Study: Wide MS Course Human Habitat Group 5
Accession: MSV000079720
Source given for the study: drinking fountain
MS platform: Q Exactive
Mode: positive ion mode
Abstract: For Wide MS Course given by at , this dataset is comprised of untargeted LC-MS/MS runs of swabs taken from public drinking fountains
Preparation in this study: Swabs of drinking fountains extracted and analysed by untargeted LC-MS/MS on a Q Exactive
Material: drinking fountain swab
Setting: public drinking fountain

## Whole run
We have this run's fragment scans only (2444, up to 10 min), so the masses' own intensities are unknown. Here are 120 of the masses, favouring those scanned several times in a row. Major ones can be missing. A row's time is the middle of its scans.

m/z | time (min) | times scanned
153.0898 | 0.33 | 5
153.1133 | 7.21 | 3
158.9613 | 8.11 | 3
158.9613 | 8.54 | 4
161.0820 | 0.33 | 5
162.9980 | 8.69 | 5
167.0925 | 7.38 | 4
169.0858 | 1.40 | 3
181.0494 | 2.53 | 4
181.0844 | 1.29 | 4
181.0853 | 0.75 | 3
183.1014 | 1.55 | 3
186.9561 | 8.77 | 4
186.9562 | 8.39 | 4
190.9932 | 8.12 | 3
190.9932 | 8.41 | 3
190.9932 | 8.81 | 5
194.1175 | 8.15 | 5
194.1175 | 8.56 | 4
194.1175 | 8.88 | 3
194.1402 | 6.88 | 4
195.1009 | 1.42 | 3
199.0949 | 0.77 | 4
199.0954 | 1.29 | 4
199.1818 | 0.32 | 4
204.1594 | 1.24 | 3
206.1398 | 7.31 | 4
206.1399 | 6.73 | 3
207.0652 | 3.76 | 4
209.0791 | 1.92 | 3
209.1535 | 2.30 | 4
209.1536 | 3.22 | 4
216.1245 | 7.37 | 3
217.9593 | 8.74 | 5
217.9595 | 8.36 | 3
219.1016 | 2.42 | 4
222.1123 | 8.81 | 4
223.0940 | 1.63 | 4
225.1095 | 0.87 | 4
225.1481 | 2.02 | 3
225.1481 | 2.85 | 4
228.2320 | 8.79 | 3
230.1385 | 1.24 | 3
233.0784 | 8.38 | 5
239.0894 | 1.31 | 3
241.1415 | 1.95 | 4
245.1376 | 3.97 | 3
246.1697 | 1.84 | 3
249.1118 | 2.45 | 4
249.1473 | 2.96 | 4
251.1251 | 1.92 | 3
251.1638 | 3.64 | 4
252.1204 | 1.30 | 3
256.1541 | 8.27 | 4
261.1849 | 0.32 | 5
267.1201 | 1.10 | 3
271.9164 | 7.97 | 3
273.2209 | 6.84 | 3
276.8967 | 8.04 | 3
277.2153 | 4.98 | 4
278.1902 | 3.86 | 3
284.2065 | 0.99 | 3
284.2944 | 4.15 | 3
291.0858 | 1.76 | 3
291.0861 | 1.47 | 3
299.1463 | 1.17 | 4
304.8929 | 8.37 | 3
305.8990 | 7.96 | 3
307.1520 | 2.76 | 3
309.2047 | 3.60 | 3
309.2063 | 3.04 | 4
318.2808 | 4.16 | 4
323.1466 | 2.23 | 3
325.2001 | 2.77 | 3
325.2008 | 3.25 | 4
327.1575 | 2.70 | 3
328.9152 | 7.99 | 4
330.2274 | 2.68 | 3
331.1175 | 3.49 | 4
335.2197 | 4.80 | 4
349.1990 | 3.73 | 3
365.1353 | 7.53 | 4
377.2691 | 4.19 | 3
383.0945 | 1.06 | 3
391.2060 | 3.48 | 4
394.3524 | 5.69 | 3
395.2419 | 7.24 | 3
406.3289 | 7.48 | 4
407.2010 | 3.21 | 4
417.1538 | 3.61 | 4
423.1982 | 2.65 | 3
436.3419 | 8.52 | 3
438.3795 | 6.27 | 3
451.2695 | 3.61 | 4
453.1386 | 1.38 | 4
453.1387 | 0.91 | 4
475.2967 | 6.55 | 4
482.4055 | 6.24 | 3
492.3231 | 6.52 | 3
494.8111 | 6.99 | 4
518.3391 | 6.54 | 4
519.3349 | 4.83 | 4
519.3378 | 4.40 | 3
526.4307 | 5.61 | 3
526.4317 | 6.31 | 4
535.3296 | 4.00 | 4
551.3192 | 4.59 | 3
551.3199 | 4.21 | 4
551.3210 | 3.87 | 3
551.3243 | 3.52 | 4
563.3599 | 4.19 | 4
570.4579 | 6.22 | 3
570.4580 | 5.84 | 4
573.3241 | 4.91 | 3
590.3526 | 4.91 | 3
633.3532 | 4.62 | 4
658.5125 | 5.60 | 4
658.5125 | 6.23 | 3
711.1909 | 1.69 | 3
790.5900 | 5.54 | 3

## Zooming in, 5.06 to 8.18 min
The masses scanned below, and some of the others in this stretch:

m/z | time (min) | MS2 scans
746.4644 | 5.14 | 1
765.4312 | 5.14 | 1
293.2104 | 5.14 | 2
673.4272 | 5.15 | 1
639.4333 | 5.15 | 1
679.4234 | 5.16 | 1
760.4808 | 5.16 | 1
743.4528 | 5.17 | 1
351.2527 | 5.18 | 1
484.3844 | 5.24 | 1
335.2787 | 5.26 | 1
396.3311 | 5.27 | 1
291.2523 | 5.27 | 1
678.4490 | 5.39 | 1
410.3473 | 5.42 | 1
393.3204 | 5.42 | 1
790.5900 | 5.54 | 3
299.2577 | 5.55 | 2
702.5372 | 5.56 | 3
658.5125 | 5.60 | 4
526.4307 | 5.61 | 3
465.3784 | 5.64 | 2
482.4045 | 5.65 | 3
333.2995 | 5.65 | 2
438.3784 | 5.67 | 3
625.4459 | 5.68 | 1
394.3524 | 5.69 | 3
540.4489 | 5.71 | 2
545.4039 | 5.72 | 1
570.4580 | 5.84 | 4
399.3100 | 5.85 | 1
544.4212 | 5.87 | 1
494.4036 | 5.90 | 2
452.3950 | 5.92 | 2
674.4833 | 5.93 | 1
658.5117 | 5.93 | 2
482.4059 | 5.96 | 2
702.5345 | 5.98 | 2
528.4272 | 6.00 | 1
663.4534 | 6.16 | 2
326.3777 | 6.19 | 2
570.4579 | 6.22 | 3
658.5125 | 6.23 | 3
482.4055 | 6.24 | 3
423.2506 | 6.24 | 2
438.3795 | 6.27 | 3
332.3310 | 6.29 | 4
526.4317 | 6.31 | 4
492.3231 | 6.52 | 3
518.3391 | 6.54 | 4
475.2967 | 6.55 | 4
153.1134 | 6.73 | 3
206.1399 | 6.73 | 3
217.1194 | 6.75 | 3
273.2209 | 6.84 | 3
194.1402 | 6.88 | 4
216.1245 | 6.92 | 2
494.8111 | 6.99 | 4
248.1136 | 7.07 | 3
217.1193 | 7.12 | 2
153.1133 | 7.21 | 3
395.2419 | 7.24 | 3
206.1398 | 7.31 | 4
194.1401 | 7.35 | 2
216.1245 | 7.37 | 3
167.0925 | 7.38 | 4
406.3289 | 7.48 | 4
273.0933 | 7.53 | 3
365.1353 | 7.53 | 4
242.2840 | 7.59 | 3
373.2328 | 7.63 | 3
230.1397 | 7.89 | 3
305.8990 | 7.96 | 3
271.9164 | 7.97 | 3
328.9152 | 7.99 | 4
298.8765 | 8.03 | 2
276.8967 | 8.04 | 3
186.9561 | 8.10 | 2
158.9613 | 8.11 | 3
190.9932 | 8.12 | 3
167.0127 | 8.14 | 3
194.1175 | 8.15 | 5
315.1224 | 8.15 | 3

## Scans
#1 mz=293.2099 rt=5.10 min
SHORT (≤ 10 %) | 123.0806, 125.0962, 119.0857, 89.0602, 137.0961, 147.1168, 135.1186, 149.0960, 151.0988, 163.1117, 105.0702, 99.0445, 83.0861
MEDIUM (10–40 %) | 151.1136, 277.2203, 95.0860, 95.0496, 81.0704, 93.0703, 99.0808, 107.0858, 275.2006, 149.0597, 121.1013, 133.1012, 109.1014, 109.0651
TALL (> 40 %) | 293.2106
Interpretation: Composition C18H29O3+; not identified further. Likely class: Fatty Acyls.
Peaks:
293.2106 C18H29O3+ precursor
275.2006 C18H27O2+ loss of H2O
163.1117 C11H15O+ loss of C7H14O2
149.0597 C9H9O2+ loss of C9H20O
147.1168 C11H15+ loss of C7H14O3
137.0961 C9H13O+ loss of C9H16O2
133.1012 C10H13+ loss of C8H16O3
119.0857 C9H11+ loss of C9H18O3
109.1014 C8H13+ loss of C10H16O3
109.0651 C7H9O+ loss of C11H20O2
107.0858 C8H11+ loss of C10H18O3
105.0702 C8H9+ loss of C10H20O3
99.0808 C6H11O+ loss of C12H18O2
99.0445 C5H7O2+ loss of C13H22O
95.0860 C7H11+ loss of C11H18O3
95.0496 C6H7O+ loss of C12H22O2
93.0703 C7H9+
83.0861 C6H11+
81.0704 C6H9+

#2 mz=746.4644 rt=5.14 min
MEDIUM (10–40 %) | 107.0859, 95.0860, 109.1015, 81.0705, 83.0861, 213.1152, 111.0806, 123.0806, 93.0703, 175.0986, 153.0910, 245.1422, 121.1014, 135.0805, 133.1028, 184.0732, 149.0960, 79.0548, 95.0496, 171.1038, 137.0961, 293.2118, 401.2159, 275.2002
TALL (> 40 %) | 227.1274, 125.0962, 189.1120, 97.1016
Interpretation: Fragments with one fitting formula: 137.0961 C9H13O+, 111.0806 C7H11O+, 109.1015 C8H13+, 107.0859 C8H11+, 97.1016 C7H13+, 95.0860 C7H11+, 95.0496 C6H7O+, 93.0703 C7H9+, 83.0861 C6H11+, 81.0705 C6H9+, 79.0548 C6H7+.

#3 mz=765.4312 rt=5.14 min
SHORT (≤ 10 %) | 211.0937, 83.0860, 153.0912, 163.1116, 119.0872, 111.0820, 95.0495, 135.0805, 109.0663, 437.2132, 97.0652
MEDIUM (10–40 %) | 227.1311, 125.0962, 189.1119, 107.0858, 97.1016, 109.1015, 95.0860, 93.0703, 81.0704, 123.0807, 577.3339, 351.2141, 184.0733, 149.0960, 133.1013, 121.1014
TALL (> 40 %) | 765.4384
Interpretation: Fragments with one fitting formula: 163.1116 C11H15O+, 133.1013 C10H13+, 109.1015 C8H13+, 107.0858 C8H11+, 97.1016 C7H13+, 97.0652 C6H9O+, 95.0860 C7H11+, 95.0495 C6H7O+, 93.0703 C7H9+, 83.0860 C6H11+, 81.0704 C6H9+.

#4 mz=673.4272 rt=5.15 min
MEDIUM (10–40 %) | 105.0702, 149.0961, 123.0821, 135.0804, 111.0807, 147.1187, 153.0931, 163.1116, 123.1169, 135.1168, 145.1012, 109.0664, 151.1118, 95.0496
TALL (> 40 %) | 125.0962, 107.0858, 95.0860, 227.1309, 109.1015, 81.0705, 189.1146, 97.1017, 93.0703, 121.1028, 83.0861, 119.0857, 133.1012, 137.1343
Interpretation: Fragments with one fitting formula: 163.1116 C11H15O+, 151.1118 C10H15O+, 145.1012 C11H13+, 135.1168 C10H15+, 133.1012 C10H13+, 123.1169 C9H15+, 119.0857 C9H11+, 111.0807 C7H11O+, 109.1015 C8H13+, 107.0858 C8H11+, 105.0702 C8H9+, 97.1017 C7H13+, 95.0860 C7H11+, 95.0496 C6H7O+, 93.0703 C7H9+, 83.0861 C6H11+, 81.0705 C6H9+.

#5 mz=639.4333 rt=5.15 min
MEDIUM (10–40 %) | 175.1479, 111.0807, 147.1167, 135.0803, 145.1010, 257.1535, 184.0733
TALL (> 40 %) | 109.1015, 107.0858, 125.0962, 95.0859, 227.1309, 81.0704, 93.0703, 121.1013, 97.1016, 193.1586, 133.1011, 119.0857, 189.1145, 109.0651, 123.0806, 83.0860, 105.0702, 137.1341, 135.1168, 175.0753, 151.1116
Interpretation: Formula candidates: C31H64N2O9P+, score 0.38; C33H59N4O8+, score 0.11. Fragments with one fitting formula: 151.1116 C10H15O+, 147.1167 C11H15+, 145.1010 C11H13+, 135.1168 C10H15+, 133.1011 C10H13+, 119.0857 C9H11+, 111.0807 C7H11O+, 109.1015 C8H13+, 109.0651 C7H9O+, 107.0858 C8H11+, 105.0702 C8H9+, 97.1016 C7H13+, 95.0859 C7H11+, 93.0703 C7H9+, 83.0860 C6H11+, 81.0704 C6H9+.

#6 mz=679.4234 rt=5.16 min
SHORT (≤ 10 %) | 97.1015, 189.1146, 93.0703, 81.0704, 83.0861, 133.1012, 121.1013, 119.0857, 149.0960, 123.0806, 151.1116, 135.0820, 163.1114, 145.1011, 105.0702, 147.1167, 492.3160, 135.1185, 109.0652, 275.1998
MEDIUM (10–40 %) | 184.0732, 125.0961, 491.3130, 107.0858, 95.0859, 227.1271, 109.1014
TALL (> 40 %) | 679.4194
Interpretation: Fragments with one fitting formula: 151.1116 C10H15O+, 147.1167 C11H15+, 145.1011 C11H13+, 133.1012 C10H13+, 119.0857 C9H11+, 109.1014 C8H13+, 109.0652 C7H9O+, 107.0858 C8H11+, 105.0702 C8H9+, 97.1015 C7H13+, 95.0859 C7H11+, 93.0703 C7H9+, 83.0861 C6H11+, 81.0704 C6H9+.

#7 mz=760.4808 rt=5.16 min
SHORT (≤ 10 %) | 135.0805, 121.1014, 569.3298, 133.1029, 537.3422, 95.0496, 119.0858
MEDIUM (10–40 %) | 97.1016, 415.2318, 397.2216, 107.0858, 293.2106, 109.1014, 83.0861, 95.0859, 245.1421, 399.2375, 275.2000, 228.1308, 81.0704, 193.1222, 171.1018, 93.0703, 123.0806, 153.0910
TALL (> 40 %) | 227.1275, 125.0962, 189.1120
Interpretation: Ion C39H70NO13+, likely [M+NH4]+ of C39H66O13; structure open.
Peaks:
569.3298 C30H49O10+ loss of C9H21NO3
537.3422 C30H49O8+
415.2318 C21H35O8+
399.2375 C21H35O7+
397.2216 C21H33O7+
293.2106 C18H29O3+
275.2000 C18H27O2+
245.1421 C15H19NO2+•
227.1275 C12H19O4+
193.1222 C12H17O2+
189.1120 C9H17O4+
171.1018 C9H15O3+
153.0910 C9H13O2+
119.0858 C9H11+
109.1014 C8H13+
107.0858 C8H11+
97.1016 C7H13+
95.0859 C7H11+
95.0496 C6H7O+
93.0703 C7H9+
83.0861 C6H11+
81.0704 C6H9+

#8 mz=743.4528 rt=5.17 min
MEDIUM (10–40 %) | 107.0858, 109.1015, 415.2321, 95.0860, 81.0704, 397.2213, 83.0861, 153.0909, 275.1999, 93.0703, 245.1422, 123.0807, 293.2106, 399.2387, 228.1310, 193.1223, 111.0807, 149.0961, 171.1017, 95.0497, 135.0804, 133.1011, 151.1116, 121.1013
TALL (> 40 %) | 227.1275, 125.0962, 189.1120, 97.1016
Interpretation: Comes out with scan 7, and together they fit one molecule, C39H66O13, as [M+NH4]+ there and [M+H]+ here. Without that clue: Formula candidates: C46H63O8+, score 0.22. Fragments with one fitting formula: 171.1017 C9H15O3+, 151.1116 C10H15O+, 133.1011 C10H13+, 111.0807 C7H11O+, 109.1015 C8H13+, 107.0858 C8H11+, 97.1016 C7H13+, 95.0860 C7H11+, 95.0497 C6H7O+, 93.0703 C7H9+, 83.0861 C6H11+, 81.0704 C6H9+.

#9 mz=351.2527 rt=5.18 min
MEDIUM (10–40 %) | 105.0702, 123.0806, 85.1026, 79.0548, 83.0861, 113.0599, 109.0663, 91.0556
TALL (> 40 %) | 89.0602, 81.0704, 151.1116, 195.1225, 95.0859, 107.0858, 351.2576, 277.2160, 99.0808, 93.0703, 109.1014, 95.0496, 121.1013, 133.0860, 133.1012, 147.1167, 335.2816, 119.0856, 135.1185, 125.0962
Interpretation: Level 3: related to FA 18:3;O, with +C3H4O (+56.0262 Da). Ion C21H35O4+, neutral C21H34O4. The formula is firmer than the structure.
Peaks:
277.2160 C18H29O2+ loss of C3H6O2
151.1116 C10H15O+
147.1167 C11H15+
133.1012 C10H13+
119.0856 C9H11+
113.0599 C6H9O2+
109.1014 C8H13+
107.0858 C8H11+
105.0702 C8H9+
99.0808 C6H11O+
95.0859 C7H11+
95.0496 C6H7O+
93.0703 C7H9+
83.0861 C6H11+
81.0704 C6H9+
79.0548 C6H7+

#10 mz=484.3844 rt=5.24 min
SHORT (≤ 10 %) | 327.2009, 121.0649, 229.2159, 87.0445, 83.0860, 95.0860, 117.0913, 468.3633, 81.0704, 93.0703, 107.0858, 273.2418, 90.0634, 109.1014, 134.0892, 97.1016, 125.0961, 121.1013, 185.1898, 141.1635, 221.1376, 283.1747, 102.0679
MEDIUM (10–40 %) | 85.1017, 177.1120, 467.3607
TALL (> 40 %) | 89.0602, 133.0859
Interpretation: Ion C24H54NO8+, likely [M+NH4]+ of C24H50O8; structure open. Likely class: Organooxygen compounds.
Ranked candidates for C24H50O8 [M+NH4]+:
0.50 CCCCCCCCCCOCCOCCOCCOCCOCCOCCOCCO
0.50 not listed
Peaks:
327.2009 C14H31O8+ loss of C10H23N
229.2159 C14H29O2+
177.1120 C8H17O4+
133.0859 C6H13O3+
121.0649 C8H9O+
117.0913 C6H13O2+
107.0858 C8H11+
95.0860 C7H11+
93.0703 C7H9+
89.0602 C4H9O2+
87.0445 C4H7O2+
85.1017 C6H13+
83.0860 C6H11+
81.0704 C6H9+

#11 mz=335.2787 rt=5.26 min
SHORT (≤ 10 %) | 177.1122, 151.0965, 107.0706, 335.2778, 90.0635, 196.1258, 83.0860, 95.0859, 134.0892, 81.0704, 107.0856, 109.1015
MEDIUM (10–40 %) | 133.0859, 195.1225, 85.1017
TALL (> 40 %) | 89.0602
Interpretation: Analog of Tetraethyleneglycol monobutyl ether (CCCCOCCOCCOCCOCCO); mass difference +84.0939, +C6H12. Likely C18H38O5, observed as [M+H]+. The scaffold is a hypothesis.
Peaks:
335.2778 C18H39O5+ precursor
195.1225 C8H19O5+ loss of C10H20
151.0965 C6H15O4+ loss of C12H24O
107.0706 C4H11O3+
83.0860 C6H11+

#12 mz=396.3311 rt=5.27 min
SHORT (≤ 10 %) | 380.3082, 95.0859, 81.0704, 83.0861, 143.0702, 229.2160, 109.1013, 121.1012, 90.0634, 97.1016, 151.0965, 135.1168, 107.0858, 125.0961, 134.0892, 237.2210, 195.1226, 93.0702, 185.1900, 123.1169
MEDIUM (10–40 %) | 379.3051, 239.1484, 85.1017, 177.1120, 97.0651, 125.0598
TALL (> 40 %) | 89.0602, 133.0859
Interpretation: Ion C20H46NO6+, likely [M+NH4]+ of C20H42O6; structure open. Likely class: Organooxygen compounds.
Ranked candidates for C20H42O6 [M+NH4]+:
0.52 2-[2-[2-[2-(2-decoxyethoxy)ethoxy]ethoxy]ethoxy]ethanol, CCCCCCCCCCOCCOCCOCCOCCOCCO
0.06 CCCCC(C)CCCCOCCOCCOCCOCCOCCO
0.05 CCCCCCC(C)CCOCCOCCOCCOCCOCCO
0.04 CC(C)CCCCCCCOCCOCCOCCOCCOCCO
0.04 CCCCCC(C)CCCOCCOCCOCCOCCOCCO
0.29 not listed
Peaks:
379.3051 C20H43O6+ loss of NH3
239.1484 C10H23O6+ loss of C10H23N
177.1120 C8H17O4+
151.0965 C6H15O4+
143.0702 C7H11O3+
135.1168 C10H15+
133.0859 C6H13O3+
125.0598 C7H9O2+
109.1013 C8H13+
107.0858 C8H11+
97.1016 C7H13+
97.0651 C6H9O+
95.0859 C7H11+
89.0602 C4H9O2+
85.1017 C6H13+
83.0861 C6H11+
81.0704 C6H9+

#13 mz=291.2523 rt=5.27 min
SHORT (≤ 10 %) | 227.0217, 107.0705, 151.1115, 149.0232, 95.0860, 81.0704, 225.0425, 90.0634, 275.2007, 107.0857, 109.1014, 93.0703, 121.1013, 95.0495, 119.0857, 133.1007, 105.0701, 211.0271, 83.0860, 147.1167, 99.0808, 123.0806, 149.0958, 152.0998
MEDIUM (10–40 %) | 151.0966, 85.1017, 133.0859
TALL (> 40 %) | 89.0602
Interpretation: Ion C16H35O4+, likely [M+H]+ of C16H34O4; structure open. Likely class: Organooxygen compounds.
Peaks:
151.1115 C10H15O+
151.0966 C6H15O4+ loss of C10H20
107.0705 C4H11O3+ loss of C12H24O
95.0860 C7H11+
85.1017 C6H13+
81.0704 C6H9+

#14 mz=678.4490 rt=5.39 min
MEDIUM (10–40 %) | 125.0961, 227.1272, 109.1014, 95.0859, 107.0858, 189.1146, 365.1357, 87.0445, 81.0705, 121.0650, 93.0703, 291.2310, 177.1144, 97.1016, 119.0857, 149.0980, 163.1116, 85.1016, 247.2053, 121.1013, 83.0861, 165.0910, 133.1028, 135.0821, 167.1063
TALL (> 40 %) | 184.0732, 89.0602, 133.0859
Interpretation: ether phosphatidylcholine; PC O-30:7; C38H64NO7P; [M+H]+. Sum composition; the individual chains are not resolved.
Peaks:
291.2310 C19H31O2+
247.2053 C17H27O+
227.1272 C12H19O4+
189.1146 C12H15NO+•
184.0732 C5H15NO4P+
167.1063 C10H15O2+
165.0910 C10H13O2+
163.1116 C11H15O+
121.0650 C8H9O+
119.0857 C9H11+
109.1014 C8H13+
107.0858 C8H11+
97.1016 C7H13+
95.0859 C7H11+
93.0703 C7H9+
87.0445 C4H7O2+
85.1016 C6H13+
83.0861 C6H11+
81.0705 C6H9+

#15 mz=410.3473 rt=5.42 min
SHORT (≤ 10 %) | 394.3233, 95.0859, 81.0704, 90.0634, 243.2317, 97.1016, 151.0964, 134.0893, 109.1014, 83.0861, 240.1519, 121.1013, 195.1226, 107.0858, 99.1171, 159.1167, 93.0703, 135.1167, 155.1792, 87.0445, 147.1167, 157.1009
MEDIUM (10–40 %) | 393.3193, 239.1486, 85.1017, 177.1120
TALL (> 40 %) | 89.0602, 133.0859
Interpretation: [M+NH4]+ of C21H44O6; a weak lead is 2-[2-[2-[2-(2-undecoxyethoxy)ethoxy]ethoxy]ethoxy]ethanol, CCCCCCCCCCCOCCOCCOCCOCCOCCO or something close to it. Likely class: Organooxygen compounds.
Peaks:
239.1486 C10H23O6+ loss of C11H25N
151.0964 C6H15O4+
109.1014 C8H13+
97.1016 C7H13+
95.0859 C7H11+
85.1017 C6H13+
83.0861 C6H11+
81.0704 C6H9+

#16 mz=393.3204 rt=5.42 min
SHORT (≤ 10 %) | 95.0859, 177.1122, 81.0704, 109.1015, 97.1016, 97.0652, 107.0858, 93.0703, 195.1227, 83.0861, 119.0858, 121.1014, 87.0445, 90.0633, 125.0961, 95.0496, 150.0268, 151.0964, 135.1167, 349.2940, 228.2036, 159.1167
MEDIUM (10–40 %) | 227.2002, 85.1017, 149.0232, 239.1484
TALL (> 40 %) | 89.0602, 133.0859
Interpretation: Appears at about the same time as scan 15, and the two masses fit one molecule, C21H44O6, as [M+NH4]+ there and [M+H]+ here. That would make the ion C21H45O6+.
Ranked candidates for C21H44O6 [M+H]+:
0.51 2-[2-[2-[2-(2-undecoxyethoxy)ethoxy]ethoxy]ethoxy]ethanol, CCCCCCCCCCCOCCOCCOCCOCCOCCO
0.04 CCCCCCCCC(C)COCCOCCOCCOCCOCCO
0.03 CCCCCCCC(C)CCOCCOCCOCCOCCOCCO
0.03 CCCCCCC(C)CCCOCCOCCOCCOCCOCCO
0.39 not listed
Peaks:
239.1484 C10H23O6+ loss of C11H22
195.1227 C8H19O5+ loss of C13H26O
151.0964 C6H15O4+
135.1167 C10H15+
119.0858 C9H11+
109.1015 C8H13+
107.0858 C8H11+
97.1016 C7H13+
97.0652 C6H9O+
95.0859 C7H11+
95.0496 C6H7O+
93.0703 C7H9+
87.0445 C4H7O2+
85.1017 C6H13+
83.0861 C6H11+
81.0704 C6H9+

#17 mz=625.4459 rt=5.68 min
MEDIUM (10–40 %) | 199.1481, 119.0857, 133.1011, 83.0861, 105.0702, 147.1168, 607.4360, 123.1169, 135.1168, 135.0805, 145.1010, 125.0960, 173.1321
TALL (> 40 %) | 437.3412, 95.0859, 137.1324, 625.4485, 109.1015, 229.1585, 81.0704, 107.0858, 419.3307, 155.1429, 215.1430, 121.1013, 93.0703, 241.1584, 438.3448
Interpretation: Formula only (level 4): C39H60O6, [M+H]+.
Peaks:
625.4485 C39H61O6+ precursor
607.4360 C39H59O5+ loss of H2O
437.3412 C30H45O2+ loss of C9H16O4
419.3307 C30H43O+
241.1584 C17H21O+
229.1585 C16H21O+
215.1430 C15H19O+
199.1481 C15H19+
173.1321 C13H17+
155.1429 C10H19O+
147.1168 C11H15+
145.1010 C11H13+
137.1324 C10H17+
135.1168 C10H15+
133.1011 C10H13+
123.1169 C9H15+
119.0857 C9H11+
109.1015 C8H13+
107.0858 C8H11+
105.0702 C8H9+
95.0859 C7H11+
93.0703 C7H9+
83.0861 C6H11+
81.0704 C6H9+

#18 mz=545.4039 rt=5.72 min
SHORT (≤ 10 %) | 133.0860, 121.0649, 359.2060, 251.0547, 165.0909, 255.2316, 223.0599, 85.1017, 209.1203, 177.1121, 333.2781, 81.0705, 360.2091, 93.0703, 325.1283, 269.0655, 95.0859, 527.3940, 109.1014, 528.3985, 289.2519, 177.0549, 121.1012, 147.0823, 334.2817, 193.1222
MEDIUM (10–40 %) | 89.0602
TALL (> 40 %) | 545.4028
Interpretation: Formula C30H56O8 ([M+H]+), rings plus double bonds: 3. No structure assigned.
Peaks:
545.4028 C30H57O8+ precursor
527.3940 C30H55O7+ loss of H2O
359.2060 C18H31O7+ loss of C12H26O
289.2519 C20H33O+
255.2316 C16H31O2+
223.0599 C11H11O5+
193.1222 C12H17O2+
177.0549 C10H9O3+
165.0909 C10H13O2+
121.0649 C8H9O+
109.1014 C8H13+
95.0859 C7H11+
93.0703 C7H9+
85.1017 C6H13+
81.0705 C6H9+

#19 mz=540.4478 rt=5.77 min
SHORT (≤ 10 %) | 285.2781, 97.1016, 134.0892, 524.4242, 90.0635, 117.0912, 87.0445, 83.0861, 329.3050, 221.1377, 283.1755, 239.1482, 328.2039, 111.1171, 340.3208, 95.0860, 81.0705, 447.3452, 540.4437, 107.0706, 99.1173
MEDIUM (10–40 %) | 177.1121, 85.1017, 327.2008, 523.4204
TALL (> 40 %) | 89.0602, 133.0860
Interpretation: [M+NH4]+ of C28H58O8; a weak lead is CCCCCCCCCCCCCCOCCOCCOCCOCCOCCOCCOCCO or something close to it. Likely class: Organooxygen compounds.
Peaks:
540.4437 C28H62NO8+ precursor
523.4204 C28H59O8+ loss of NH3
327.2008 C14H31O8+
285.2781 C18H37O2+
117.0912 C6H13O2+
97.1016 C7H13+
85.1017 C6H13+

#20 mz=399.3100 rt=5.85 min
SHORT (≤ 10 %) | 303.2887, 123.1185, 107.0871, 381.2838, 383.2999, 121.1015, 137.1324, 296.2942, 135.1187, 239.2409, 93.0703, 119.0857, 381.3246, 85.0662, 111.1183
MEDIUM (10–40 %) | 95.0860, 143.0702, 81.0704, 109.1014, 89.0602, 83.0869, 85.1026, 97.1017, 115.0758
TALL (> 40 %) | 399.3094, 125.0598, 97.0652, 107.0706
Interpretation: Composition C23H43O5+; not identified further. This ion alone may not settle the call.
Peaks:
399.3094 C23H43O5+ precursor
303.2887 C18H39O3+ loss of C5H4O2
143.0702 C7H11O3+
137.1324 C10H17+
125.0598 C7H9O2+
119.0857 C9H11+
115.0758 C6H11O2+
109.1014 C8H13+
107.0706 C4H11O3+
97.1017 C7H13+
97.0652 C6H9O+
95.0860 C7H11+
93.0703 C7H9+
81.0704 C6H9+

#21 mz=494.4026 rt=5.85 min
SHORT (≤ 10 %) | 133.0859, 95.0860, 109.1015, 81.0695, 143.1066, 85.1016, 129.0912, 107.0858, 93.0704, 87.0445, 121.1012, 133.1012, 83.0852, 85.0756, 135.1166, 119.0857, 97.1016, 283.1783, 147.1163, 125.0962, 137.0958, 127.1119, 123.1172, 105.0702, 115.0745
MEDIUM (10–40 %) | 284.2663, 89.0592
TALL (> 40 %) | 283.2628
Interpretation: Best ion formula, uncertain: C26H56NO7+. A better scan would help confirm this. Much of the strong signal is not assigned to this ion.

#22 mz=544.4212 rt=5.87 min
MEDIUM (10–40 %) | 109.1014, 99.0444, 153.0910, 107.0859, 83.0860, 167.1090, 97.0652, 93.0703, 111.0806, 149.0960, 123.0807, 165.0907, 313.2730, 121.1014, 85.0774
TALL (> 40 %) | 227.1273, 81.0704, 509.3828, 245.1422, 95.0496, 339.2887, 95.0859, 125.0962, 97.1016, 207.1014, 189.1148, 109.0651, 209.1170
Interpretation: Composition C30H58NO7+; not identified further.
Peaks:
509.3828 C30H53O6+ loss of H2O + NH3
339.2887 C21H39O3+
313.2730 C19H37O3+
227.1273 C12H19O4+
209.1170 C12H17O3+
207.1014 C12H15O3+
189.1148 C12H15NO+•
165.0907 C10H13O2+
153.0910 C9H13O2+
111.0806 C7H11O+
109.1014 C8H13+
109.0651 C7H9O+
107.0859 C8H11+
99.0444 C5H7O2+
97.1016 C7H13+
97.0652 C6H9O+
95.0859 C7H11+
95.0496 C6H7O+
93.0703 C7H9+
83.0860 C6H11+
81.0704 C6H9+

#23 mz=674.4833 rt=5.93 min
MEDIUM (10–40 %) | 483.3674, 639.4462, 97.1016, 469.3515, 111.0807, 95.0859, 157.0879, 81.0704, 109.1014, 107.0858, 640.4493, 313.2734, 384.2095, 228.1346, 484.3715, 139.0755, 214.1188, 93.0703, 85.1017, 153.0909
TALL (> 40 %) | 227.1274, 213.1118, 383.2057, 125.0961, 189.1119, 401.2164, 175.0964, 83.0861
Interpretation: Composition C36H68NO10+; not identified further. Likely class: Glycerolipids.
Peaks:
639.4462 C36H63O9+ loss of H2O + NH3
483.3674 C28H51O6+ loss of C8H17NO4
469.3515 C27H49O6+
401.2164 C20H33O8+
313.2734 C19H37O3+
227.1274 C12H19O4+
213.1118 C11H17O4+
189.1119 C9H17O4+
175.0964 C8H15O4+
157.0879 C11H11N+•
153.0909 C9H13O2+
139.0755 C8H11O2+
111.0807 C7H11O+
109.1014 C8H13+
107.0858 C8H11+
97.1016 C7H13+
95.0859 C7H11+
93.0703 C7H9+
85.1017 C6H13+
83.0861 C6H11+
81.0704 C6H9+

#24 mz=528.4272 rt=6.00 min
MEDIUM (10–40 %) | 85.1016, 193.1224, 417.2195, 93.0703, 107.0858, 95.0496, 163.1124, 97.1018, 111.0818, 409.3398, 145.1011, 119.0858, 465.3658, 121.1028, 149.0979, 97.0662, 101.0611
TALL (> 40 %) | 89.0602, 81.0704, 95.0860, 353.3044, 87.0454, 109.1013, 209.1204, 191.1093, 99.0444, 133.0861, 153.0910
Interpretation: Formula candidates: C30H58NO6+, score 0.38. Fragments with one fitting formula: 163.1124 C11H15O+, 145.1011 C11H13+, 133.0861 C6H13O3+, 119.0858 C9H11+, 109.1013 C8H13+, 107.0858 C8H11+, 99.0444 C5H7O2+, 97.1018 C7H13+, 95.0860 C7H11+, 95.0496 C6H7O+, 93.0703 C7H9+, 89.0602 C4H9O2+, 85.1016 C6H13+, 81.0704 C6H9+. Commonly read as 133.0861 (polyethylene glycol unit), 89.0602 (polyethylene glycol unit), though other structures fit.

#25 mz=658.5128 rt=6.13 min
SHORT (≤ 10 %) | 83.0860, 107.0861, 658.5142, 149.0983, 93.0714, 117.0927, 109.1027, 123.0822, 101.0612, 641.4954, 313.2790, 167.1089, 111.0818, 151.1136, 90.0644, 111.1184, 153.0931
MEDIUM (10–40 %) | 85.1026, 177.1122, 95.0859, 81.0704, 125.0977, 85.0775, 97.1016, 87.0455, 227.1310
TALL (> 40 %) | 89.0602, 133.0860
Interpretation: Best ion formula, uncertain: C33H72NO11+. A better scan would help confirm this.
Ranked candidates for C33H68O11 [M+NH4]+:
0.22 C13-Alcohol-10-ethoxylate, CCCCCCCCCCCCCOCCOCCOCCOCCOCCOCCOCCOCCOCCOCCO
0.03 CC(C)CCCCCCCCCCOCCOCCOCCOCCOCCOCCOCCOCCOCCOCCO
0.75 not listed
Peaks:
658.5142 C33H72NO11+ precursor
227.1310 C15H17NO+•
177.1122 C8H17O4+
133.0860 C6H13O3+
107.0861 C8H11+
97.1016 C7H13+
95.0859 C7H11+
89.0602 C4H9O2+
83.0860 C6H11+
81.0704 C6H9+

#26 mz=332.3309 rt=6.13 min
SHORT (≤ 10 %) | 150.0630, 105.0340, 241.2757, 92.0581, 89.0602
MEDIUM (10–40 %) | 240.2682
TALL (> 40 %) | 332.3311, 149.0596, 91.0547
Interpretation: Composition C23H42N+; not identified further.

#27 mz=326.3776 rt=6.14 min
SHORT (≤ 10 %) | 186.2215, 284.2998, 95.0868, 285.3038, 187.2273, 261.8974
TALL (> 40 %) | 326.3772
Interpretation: [M]+ of C22H48N; a weak lead is Didecyl-dimethylammonium, CCCCCCCCCC[N+](C)(C)CCCCCCCCCC or something close to it. Likely class: Organonitrogen compounds.
Peaks:
326.3772 C22H48N+ precursor
186.2215 C12H28N+ loss of C10H20

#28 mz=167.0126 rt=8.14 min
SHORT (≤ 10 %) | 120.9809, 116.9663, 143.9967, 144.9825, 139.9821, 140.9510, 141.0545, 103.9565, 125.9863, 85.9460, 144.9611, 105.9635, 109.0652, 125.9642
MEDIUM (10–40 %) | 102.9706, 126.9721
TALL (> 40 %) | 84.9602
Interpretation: Reads as inorganic or metal-containing ion.

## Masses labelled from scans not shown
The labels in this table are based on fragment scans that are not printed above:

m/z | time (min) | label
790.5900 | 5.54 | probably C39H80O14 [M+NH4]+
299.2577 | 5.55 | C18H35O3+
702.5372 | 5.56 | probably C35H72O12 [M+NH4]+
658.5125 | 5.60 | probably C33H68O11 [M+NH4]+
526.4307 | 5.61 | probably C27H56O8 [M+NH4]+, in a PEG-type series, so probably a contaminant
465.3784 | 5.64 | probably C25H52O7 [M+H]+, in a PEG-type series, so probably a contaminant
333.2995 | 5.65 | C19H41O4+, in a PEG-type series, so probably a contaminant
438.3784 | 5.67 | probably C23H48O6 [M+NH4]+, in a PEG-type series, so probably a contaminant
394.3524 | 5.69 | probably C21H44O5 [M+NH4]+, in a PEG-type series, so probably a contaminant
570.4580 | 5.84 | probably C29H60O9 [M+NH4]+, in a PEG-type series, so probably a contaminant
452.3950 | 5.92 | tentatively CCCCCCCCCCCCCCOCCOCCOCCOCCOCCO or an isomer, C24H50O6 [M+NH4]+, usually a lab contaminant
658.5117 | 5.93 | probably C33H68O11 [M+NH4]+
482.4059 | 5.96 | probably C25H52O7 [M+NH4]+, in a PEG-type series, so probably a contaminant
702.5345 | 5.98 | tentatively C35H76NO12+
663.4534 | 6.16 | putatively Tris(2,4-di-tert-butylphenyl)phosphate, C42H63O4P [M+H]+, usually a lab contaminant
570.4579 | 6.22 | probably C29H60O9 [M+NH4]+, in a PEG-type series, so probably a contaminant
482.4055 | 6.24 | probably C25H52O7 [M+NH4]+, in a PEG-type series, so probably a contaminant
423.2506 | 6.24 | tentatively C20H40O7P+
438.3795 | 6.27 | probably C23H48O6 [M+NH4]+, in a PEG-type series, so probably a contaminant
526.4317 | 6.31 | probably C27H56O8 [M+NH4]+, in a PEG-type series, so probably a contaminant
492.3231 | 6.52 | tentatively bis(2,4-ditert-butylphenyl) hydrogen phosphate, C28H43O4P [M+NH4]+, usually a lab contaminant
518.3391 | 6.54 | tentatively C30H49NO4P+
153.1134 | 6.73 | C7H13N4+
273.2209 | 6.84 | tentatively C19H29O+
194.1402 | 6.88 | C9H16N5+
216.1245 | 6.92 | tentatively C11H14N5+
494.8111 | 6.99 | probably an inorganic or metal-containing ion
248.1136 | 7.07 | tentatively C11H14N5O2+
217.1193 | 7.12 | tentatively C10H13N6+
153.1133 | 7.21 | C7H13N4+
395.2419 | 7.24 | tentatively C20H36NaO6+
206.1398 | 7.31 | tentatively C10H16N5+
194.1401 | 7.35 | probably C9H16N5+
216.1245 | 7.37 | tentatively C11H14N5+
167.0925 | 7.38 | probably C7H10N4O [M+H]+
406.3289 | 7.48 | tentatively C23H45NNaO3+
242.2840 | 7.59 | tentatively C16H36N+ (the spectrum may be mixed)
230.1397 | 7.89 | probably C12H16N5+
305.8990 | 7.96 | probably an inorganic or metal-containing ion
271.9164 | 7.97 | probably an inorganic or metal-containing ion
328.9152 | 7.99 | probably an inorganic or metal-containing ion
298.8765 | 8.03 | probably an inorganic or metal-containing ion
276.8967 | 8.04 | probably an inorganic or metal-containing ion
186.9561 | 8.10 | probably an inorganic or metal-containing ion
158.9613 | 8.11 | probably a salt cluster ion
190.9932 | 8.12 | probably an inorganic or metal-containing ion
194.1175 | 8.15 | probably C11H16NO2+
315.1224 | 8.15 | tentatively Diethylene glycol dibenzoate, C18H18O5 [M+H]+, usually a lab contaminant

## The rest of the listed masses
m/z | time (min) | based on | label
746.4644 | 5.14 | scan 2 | unassigned
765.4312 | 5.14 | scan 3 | unassigned
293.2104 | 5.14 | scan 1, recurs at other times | C18H29O3+ (perhaps background, or a peak's tail)
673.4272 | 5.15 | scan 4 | unassigned
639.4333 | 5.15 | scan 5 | unassigned
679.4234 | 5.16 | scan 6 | unassigned
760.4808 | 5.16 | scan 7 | probably C39H66O13 [M+NH4]+
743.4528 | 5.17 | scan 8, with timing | probably [M+H]+ of the molecule that gives 760.4808 (C39H66O13)
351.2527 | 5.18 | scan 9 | C21H35O4+
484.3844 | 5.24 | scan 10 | probably C24H50O8 [M+NH4]+
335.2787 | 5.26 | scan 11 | probably C18H38O5 [M+H]+
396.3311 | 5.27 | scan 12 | probably C20H42O6 [M+NH4]+
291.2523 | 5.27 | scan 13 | probably C16H34O4 [M+H]+
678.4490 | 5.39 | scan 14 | PC O-30:7, C38H64NO7P [M+H]+
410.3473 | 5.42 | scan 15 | tentatively 2-[2-[2-[2-(2-undecoxyethoxy)ethoxy]ethoxy]ethoxy]ethanol or an isomer, C21H44O6 [M+NH4]+, usually a lab contaminant
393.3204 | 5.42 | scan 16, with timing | probably [M+H]+ of the molecule that gives 410.3473 (C21H44O6), usually a lab contaminant
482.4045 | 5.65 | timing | probably [M+NH4]+ of the molecule that gives 465.3784 (C25H52O7), in a PEG-type series, so probably a contaminant
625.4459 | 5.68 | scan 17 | probably C39H60O6 [M+H]+
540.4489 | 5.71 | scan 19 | tentatively CCCCCCCCCCCCCCOCCOCCOCCOCCOCCOCCOCCO or an isomer, C28H58O8 [M+NH4]+, usually a lab contaminant
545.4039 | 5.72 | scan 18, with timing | probably C30H56O8 [M+H]+, though it may just be [M+Na]+ of the molecule that gives 540.4489 (tentatively CCCCCCCCCCCCCCOCCOCCOCCOCCOCCOCCOCCO or an isomer), usually a lab contaminant
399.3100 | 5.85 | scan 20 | probably C23H43O5+
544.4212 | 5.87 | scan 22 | C30H58NO7+
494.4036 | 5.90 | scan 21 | tentatively C26H56NO7+ (the spectrum may be mixed)
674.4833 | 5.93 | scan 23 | C36H68NO10+
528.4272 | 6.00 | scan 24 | unassigned
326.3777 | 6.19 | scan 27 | tentatively Didecyl-dimethylammonium or an isomer, C22H48N [M]+, usually a lab contaminant
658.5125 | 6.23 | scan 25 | tentatively C33H72NO11+
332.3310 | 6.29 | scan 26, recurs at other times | probably C23H42N+ (perhaps background, or a peak's tail)
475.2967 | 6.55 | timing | probably [M+H]+ of the molecule that gives 492.3231 (C28H43O4P), usually a lab contaminant
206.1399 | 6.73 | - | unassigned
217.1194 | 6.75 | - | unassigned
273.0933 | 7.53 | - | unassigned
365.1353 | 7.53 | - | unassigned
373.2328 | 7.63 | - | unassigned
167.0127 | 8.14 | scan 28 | probably an inorganic or metal-containing ion

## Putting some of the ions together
- At 5.16 min, 2 masses probably come from one molecule, C39H66O13: 760.4808 [M+NH4]+ and 743.4528 [M+H]+.
- At 5.42 min, 2 masses probably come from one molecule, tentatively 2-[2-[2-[2-(2-undecoxyethoxy)ethoxy]ethoxy]ethoxy]ethanol or an isomer (C21H44O6), usually a lab contaminant: 410.3473 [M+NH4]+ and 393.3204 [M+H]+.
- At 5.64 min, 2 masses probably come from one molecule, C25H52O7, in a PEG-type series, so probably a contaminant: 465.3784 [M+H]+ and 482.4045 [M+NH4]+.
- At 6.52 min, 2 masses probably come from one molecule, tentatively bis(2,4-ditert-butylphenyl) hydrogen phosphate (C28H43O4P), usually a lab contaminant: 492.3231 [M+NH4]+ and 475.2967 [M+H]+.